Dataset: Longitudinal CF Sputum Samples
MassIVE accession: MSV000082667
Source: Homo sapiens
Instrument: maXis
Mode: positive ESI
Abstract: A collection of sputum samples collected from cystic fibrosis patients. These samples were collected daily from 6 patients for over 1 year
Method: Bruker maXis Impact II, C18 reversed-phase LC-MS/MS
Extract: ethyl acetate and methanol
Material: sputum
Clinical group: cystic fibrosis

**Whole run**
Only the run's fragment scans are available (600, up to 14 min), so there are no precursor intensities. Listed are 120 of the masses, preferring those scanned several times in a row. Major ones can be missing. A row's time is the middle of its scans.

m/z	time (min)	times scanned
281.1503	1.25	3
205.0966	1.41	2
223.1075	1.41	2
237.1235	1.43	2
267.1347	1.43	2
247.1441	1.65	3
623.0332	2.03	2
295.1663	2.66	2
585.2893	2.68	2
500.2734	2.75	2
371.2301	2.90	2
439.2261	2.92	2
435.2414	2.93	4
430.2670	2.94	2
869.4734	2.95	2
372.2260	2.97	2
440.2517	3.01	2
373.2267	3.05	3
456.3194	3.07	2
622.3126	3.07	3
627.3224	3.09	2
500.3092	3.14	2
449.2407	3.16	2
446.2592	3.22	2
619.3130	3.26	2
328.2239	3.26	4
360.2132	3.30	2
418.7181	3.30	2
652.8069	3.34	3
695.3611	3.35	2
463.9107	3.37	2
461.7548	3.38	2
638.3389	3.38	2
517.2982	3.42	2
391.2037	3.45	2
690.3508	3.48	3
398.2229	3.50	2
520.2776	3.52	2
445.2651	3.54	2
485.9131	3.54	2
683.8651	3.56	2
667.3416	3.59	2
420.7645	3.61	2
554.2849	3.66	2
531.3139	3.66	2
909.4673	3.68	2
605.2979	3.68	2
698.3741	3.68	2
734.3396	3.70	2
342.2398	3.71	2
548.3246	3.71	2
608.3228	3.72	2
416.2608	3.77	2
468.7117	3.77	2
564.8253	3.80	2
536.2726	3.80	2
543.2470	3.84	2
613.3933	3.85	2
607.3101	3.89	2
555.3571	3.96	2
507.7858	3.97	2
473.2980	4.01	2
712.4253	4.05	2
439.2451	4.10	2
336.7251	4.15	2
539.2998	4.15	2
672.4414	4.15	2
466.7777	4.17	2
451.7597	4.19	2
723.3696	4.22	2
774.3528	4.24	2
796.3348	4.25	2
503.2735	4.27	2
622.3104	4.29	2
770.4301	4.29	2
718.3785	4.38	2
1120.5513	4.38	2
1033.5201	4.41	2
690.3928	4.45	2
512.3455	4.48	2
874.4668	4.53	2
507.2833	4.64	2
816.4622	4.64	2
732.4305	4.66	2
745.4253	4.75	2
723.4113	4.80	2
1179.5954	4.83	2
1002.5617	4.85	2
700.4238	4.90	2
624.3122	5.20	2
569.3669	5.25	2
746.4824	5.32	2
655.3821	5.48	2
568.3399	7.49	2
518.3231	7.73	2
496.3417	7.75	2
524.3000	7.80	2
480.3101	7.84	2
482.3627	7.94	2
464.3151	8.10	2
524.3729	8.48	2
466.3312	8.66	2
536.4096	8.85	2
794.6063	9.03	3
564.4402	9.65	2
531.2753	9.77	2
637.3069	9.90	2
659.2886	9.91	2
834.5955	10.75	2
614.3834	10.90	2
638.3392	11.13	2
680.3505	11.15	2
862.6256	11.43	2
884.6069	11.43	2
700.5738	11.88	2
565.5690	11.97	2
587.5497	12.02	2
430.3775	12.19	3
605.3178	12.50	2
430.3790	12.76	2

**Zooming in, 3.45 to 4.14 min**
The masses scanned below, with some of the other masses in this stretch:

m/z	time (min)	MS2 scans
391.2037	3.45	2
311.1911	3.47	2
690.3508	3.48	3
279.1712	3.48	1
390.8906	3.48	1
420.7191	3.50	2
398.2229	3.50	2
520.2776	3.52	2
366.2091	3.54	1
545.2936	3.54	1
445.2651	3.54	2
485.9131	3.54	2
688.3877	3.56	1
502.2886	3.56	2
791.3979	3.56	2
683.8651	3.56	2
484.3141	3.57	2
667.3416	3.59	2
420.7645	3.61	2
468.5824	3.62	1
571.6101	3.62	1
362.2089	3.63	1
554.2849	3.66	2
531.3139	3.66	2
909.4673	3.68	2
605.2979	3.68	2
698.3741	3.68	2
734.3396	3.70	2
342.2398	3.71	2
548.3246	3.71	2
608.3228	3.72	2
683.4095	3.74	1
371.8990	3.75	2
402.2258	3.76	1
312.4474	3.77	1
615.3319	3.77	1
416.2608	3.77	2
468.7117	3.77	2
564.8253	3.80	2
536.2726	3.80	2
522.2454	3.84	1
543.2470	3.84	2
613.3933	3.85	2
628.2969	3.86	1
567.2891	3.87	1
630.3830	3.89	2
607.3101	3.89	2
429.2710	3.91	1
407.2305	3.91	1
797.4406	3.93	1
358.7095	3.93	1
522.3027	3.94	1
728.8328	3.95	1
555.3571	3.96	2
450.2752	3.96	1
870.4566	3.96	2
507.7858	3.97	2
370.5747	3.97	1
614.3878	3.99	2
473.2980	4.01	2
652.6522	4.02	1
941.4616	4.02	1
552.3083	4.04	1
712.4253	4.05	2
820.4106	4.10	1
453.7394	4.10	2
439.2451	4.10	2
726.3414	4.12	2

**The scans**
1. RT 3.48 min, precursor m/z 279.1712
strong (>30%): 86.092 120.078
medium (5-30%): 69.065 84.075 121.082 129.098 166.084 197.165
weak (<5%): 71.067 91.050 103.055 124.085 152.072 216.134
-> The ion is C15H23N2O3+. This scan alone may not settle the call. Some main peaks are unassigned, so the spectrum may be mixed.

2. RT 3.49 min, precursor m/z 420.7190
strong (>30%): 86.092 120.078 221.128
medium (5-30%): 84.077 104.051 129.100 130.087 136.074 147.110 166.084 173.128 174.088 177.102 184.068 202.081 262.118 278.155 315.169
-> Small ions: 130.087 C6H12NO2+.

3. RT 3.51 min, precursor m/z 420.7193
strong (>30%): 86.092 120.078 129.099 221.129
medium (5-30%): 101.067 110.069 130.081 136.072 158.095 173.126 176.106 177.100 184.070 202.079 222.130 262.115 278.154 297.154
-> No annotation.

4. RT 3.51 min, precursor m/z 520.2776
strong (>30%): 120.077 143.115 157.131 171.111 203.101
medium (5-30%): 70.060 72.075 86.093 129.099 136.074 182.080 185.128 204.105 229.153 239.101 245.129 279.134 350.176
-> Fragment formulas: 203.101 C8H15N2O4+, 171.111 C8H15N2O2+. C25H38N5O7+; most likely C25H37N5O7 as [M+H]+. No structure assigned. Confidence 0.70.

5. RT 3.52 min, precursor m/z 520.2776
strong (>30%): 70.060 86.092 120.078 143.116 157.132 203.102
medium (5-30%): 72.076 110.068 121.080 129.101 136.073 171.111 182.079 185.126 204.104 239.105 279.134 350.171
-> Peaks explained: 350.171 C17H24N3O5+, 279.134 C14H19N2O4+, 203.102 C8H15N2O4+, 171.111 C8H15N2O2+, 157.132 C8H17N2O+. Tentative composition C25H38N5O7+. Confidence 0.71.

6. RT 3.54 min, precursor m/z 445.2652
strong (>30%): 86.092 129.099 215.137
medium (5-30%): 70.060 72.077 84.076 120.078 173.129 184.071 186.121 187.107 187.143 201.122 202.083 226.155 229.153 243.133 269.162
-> C20H37N4O7+; most likely C20H36N4O7 as [M+H]+. No structure assigned. This scan alone may not settle the call. Confidence 0.82.

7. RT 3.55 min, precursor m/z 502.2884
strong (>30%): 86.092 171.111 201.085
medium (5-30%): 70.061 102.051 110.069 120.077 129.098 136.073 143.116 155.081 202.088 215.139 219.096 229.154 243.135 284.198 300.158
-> Fragments: 219.096 C8H15N2O5+, 155.081 C7H11N2O2+. C22H40N5O8+; most likely C22H39N5O8 as [M+H]+. No structure assigned. Confidence 0.76.

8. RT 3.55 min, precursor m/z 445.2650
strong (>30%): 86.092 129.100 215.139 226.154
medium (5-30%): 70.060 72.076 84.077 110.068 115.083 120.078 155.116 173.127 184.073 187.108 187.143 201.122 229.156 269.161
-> Tentative composition C20H37N4O7+. This scan alone may not settle the call.

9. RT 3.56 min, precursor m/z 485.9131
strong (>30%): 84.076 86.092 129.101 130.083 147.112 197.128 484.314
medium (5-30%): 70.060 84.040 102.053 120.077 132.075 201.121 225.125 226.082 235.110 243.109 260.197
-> Small ions: 147.112 C6H15N2O2+.

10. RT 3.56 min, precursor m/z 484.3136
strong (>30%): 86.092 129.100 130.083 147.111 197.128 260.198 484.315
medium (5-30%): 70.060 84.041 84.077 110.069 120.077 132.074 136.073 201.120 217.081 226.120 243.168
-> C23H42N5O6+; most likely C23H41N5O6 as [M+H]+. No structure assigned. Confidence 0.86. Class: Polypeptides.
Structure candidates for C23H41N5O6 [M+H]+, most likely first: CCC(C)C(NC(=O)C1CCC(=O)N1)C(=O)NC(CC(C)C)C(=O)NC(CCCCN)C(=O)O (in silico), p=5% | CC(C)CC(NC(=O)C(CC(C)C)NC(=O)C1CCC(=O)N1)C(=O)NC(CCCCN)C(=O)O (in silico), p=5% | not listed, p=90%

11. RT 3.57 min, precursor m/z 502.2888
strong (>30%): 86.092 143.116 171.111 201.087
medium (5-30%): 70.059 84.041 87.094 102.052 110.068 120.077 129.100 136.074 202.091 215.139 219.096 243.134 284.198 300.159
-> C22H40N5O8+; most likely C22H39N5O8 as [M+H]+. No structure assigned. Confidence 0.76.

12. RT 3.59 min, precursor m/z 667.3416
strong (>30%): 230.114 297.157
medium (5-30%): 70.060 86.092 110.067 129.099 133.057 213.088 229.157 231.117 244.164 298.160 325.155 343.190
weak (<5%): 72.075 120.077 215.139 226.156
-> Tentative composition C29H47N8O10+. Confidence 0.54.

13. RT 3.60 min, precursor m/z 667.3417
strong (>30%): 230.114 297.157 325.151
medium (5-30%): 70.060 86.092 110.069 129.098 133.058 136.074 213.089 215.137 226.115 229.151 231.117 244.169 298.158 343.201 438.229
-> Tentative composition C29H47N8O10+. Confidence 0.54.

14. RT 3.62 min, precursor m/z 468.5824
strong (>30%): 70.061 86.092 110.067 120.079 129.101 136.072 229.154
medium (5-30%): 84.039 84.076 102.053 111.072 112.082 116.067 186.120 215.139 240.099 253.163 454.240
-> No confident match or formula.

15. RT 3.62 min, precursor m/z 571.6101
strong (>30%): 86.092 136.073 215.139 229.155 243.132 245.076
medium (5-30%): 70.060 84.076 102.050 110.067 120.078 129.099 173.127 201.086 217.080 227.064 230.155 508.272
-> No annotation.

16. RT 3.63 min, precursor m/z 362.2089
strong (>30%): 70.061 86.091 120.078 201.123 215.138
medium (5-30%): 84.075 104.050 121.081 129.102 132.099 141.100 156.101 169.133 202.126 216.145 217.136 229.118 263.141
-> Tentatively Phe-Pro-Val, CC(C)C(NC(=O)C1CCCN1C(=O)C(N)Cc1ccccc1)C(=O)O or a related isomer (C19H27N3O4, [M+H]+). Confidence 0.59.

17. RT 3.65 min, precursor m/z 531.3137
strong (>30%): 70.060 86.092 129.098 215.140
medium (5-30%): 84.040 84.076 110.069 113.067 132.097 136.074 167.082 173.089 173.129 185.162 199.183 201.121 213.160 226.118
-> Unknown.

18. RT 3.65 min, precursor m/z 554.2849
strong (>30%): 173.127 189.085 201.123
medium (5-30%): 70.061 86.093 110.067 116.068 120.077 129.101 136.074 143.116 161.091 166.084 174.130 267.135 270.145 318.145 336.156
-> Fragment formulas: 201.123 C9H17N2O3+, 189.085 C7H13N2O4+, 173.127 C8H17N2O2+. C25H40N5O9+; most likely C25H39N5O9 as [M+H]+. No structure assigned. Confidence 0.86.
Structure candidates for C25H39N5O9 [M+H]+, most likely first: CC(C)CC(NC(=O)C(N)CO)C(=O)NC(CO)C(=O)NC(C(=O)NC(Cc1ccccc1)C(=O)O)C(C)O (in silico), p=7% | CCC(C)C(NC(=O)C(N)CO)C(=O)NC(CO)C(=O)NC(C(=O)NC(Cc1ccccc1)C(=O)O)C(C)O (in silico), p=4% | not listed, p=89%

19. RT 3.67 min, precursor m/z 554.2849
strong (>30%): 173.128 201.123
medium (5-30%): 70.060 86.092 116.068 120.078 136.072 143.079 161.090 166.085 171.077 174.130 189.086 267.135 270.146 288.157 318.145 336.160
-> C25H40N5O9+; most likely C25H39N5O9 as [M+H]+. No structure assigned. Confidence 0.87.
Structure candidates for C25H39N5O9 [M+H]+, most likely first: CC(C)CC(NC(=O)C(N)CO)C(=O)NC(CO)C(=O)NC(C(=O)NC(Cc1ccccc1)C(=O)O)C(C)O (in silico), p=7% | CCC(C)C(NC(=O)C(N)CO)C(=O)NC(CO)C(=O)NC(C(=O)NC(Cc1ccccc1)C(=O)O)C(C)O (in silico), p=4% | not listed, p=89%

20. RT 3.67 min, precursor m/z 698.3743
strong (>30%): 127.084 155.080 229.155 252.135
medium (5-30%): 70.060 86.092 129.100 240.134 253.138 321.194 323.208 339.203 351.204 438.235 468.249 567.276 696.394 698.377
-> Tentative composition C31H52N7O11+. This scan alone may not settle the call. Confidence 0.72.

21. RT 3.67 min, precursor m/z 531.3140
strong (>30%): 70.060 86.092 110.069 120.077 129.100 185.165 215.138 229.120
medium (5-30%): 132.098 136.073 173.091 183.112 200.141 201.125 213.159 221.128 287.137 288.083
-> Small ions: 173.091 C7H13N2O3+.

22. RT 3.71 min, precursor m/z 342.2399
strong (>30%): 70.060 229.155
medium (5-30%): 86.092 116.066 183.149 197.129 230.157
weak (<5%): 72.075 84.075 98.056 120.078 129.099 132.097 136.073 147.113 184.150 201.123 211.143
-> [M+H]+ of C17H31N3O4; probably diprotin A, CCC(C)C(N)C(=O)N1CCCC1C(=O)NC(C(=O)O)C(C)CC or a near isomer. Confidence 0.90. Class: Carboxylic acids and derivatives.
Structure candidates for C17H31N3O4 [M+H]+, most likely first: diprotin A, CCC(C)C(N)C(=O)N1CCCC1C(=O)NC(C(=O)O)C(C)CC, p=20% | Leu-Pro-Ile, CCC(C)C(NC(=O)C1CCCN1C(=O)C(N)CC(C)C)C(=O)O, p=5% | Ile-Pro-Leu, CCC(C)C(N)C(=O)N1CCCC1C(=O)NC(CC(C)C)C(=O)O, p=5% | not listed, p=70%

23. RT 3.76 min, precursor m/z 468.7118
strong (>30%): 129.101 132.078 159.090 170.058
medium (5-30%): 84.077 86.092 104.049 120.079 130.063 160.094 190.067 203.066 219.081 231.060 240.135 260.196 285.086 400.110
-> Small ions: 104.049 C7H6N+.

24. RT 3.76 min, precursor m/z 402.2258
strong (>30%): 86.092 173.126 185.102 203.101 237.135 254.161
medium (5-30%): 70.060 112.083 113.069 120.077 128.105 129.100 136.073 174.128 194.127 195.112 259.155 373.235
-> Not annotated.

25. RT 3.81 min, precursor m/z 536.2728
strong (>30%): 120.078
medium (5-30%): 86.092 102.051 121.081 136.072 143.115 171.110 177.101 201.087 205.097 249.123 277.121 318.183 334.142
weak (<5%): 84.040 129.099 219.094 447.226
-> C25H38N5O8+; most likely C25H37N5O8 as [M+H]+. No structure assigned. Confidence 0.78.

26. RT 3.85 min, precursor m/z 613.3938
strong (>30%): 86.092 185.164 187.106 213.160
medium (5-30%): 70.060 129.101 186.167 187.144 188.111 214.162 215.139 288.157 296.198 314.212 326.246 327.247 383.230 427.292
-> Assigned product ions: 326.246 C22H32NO+, 314.212 C20H28NO2+, 213.160 C11H21N2O2+, 187.144 C9H19N2O2+, 187.106 C8H15N2O3+, 185.164 C10H21N2O+. C29H53N6O8+; most likely C29H52N6O8 as [M+H]+. No structure assigned. Confidence 0.88.

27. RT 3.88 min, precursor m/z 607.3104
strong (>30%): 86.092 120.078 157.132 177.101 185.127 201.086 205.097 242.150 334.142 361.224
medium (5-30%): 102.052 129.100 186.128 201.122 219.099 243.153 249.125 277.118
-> C28H43N6O9+; most likely C28H42N6O9 as [M+H]+. No structure assigned. Confidence 0.80.
Structure candidates for C28H42N6O9 [M+H]+, most likely first: CC(C)CC(NC(=O)C(C)N)C(=O)NCC(=O)NC(Cc1ccccc1)C(=O)NC(CCC(=O)O)C(=O)NC(C)C(=O)O (in silico), p=11% | not listed, p=89%

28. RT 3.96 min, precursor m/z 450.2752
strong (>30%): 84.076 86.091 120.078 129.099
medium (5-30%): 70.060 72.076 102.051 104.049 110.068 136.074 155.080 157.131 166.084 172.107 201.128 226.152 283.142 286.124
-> Small ions: 104.049 C7H6N+.

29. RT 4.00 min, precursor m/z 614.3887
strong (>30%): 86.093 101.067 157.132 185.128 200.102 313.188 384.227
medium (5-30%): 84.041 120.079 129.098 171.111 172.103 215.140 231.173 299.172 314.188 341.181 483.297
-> Assigned ions: 483.297 C27H39N4O4+, 341.181 C15H25N4O5+, 314.188 C23H24N+, 231.173 C16H23O+, 200.102 C8H14N3O3+, 185.128 C9H17N2O2+. Tentatively CCC(C)C(NC(=O)C(NC(=O)C(C)NC(=O)C(C)N)C(C)C)C(=O)NC(CCC(N)=O)C(=O)NC(CC(C)C)C(=O)O or a related isomer (C28H51N7O8, [M+H]+). Confidence 0.51. Class: Carboxylic acids and derivatives.

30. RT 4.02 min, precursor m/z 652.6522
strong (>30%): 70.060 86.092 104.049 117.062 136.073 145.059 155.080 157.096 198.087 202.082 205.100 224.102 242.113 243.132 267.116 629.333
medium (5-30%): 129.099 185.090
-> Small ions: 104.049 C7H6N+.

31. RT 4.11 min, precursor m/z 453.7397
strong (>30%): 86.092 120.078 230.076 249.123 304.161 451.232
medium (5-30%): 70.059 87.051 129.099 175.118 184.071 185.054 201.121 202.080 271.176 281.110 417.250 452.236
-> No confident match or formula.

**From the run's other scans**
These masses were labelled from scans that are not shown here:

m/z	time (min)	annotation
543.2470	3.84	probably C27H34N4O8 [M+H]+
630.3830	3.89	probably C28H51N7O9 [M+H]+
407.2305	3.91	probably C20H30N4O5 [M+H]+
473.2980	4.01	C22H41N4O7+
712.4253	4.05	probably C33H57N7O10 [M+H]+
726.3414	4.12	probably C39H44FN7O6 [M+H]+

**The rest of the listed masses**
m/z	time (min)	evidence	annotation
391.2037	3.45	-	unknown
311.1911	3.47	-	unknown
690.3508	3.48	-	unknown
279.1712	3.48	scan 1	probably C15H23N2O3+ (the spectrum may be mixed)
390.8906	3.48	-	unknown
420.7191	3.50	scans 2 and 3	unknown
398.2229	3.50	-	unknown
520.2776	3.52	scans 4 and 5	probably C25H37N5O7 [M+H]+
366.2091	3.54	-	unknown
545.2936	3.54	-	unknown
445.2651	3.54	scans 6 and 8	probably C20H36N4O7 [M+H]+
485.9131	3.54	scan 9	unknown
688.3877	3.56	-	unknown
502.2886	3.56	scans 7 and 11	probably C22H39N5O8 [M+H]+
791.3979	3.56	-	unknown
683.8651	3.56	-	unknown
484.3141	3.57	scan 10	probably C23H41N5O6 [M+H]+
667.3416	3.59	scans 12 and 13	tentatively C29H47N8O10+
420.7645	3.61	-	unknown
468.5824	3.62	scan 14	unknown
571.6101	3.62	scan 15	unknown
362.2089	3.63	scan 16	tentatively Phe-Pro-Val or an isomer, C19H27N3O4 [M+H]+
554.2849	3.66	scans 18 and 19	probably C25H39N5O9 [M+H]+
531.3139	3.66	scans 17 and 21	unknown
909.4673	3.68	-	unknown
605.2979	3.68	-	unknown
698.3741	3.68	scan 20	tentatively C31H52N7O11+
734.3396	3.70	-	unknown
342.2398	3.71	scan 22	likely diprotin A or an isomer, C17H31N3O4 [M+H]+
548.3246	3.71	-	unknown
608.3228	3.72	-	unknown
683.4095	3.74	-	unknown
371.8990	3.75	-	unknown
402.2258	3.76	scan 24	unknown
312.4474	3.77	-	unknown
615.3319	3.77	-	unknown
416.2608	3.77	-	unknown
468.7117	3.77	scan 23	unknown
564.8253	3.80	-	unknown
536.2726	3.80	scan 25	probably C25H37N5O8 [M+H]+
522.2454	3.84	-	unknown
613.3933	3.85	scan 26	probably C29H52N6O8 [M+H]+
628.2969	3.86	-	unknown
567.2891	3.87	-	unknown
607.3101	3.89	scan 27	probably C28H42N6O9 [M+H]+
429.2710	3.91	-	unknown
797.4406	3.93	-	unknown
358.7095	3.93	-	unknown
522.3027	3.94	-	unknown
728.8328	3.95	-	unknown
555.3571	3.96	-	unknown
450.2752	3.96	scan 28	unknown
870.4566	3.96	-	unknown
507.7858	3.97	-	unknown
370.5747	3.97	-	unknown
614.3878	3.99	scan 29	tentatively CCC(C)C(NC(=O)C(NC(=O)C(C)NC(=O)C(C)N)C(C)C)C(=O)NC(CCC(N)=O)C(=O)NC(CC(C)C)C(=O)O or an isomer, C28H51N7O8 [M+H]+
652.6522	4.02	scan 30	unknown
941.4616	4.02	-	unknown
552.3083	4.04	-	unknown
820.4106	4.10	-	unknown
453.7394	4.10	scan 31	unknown
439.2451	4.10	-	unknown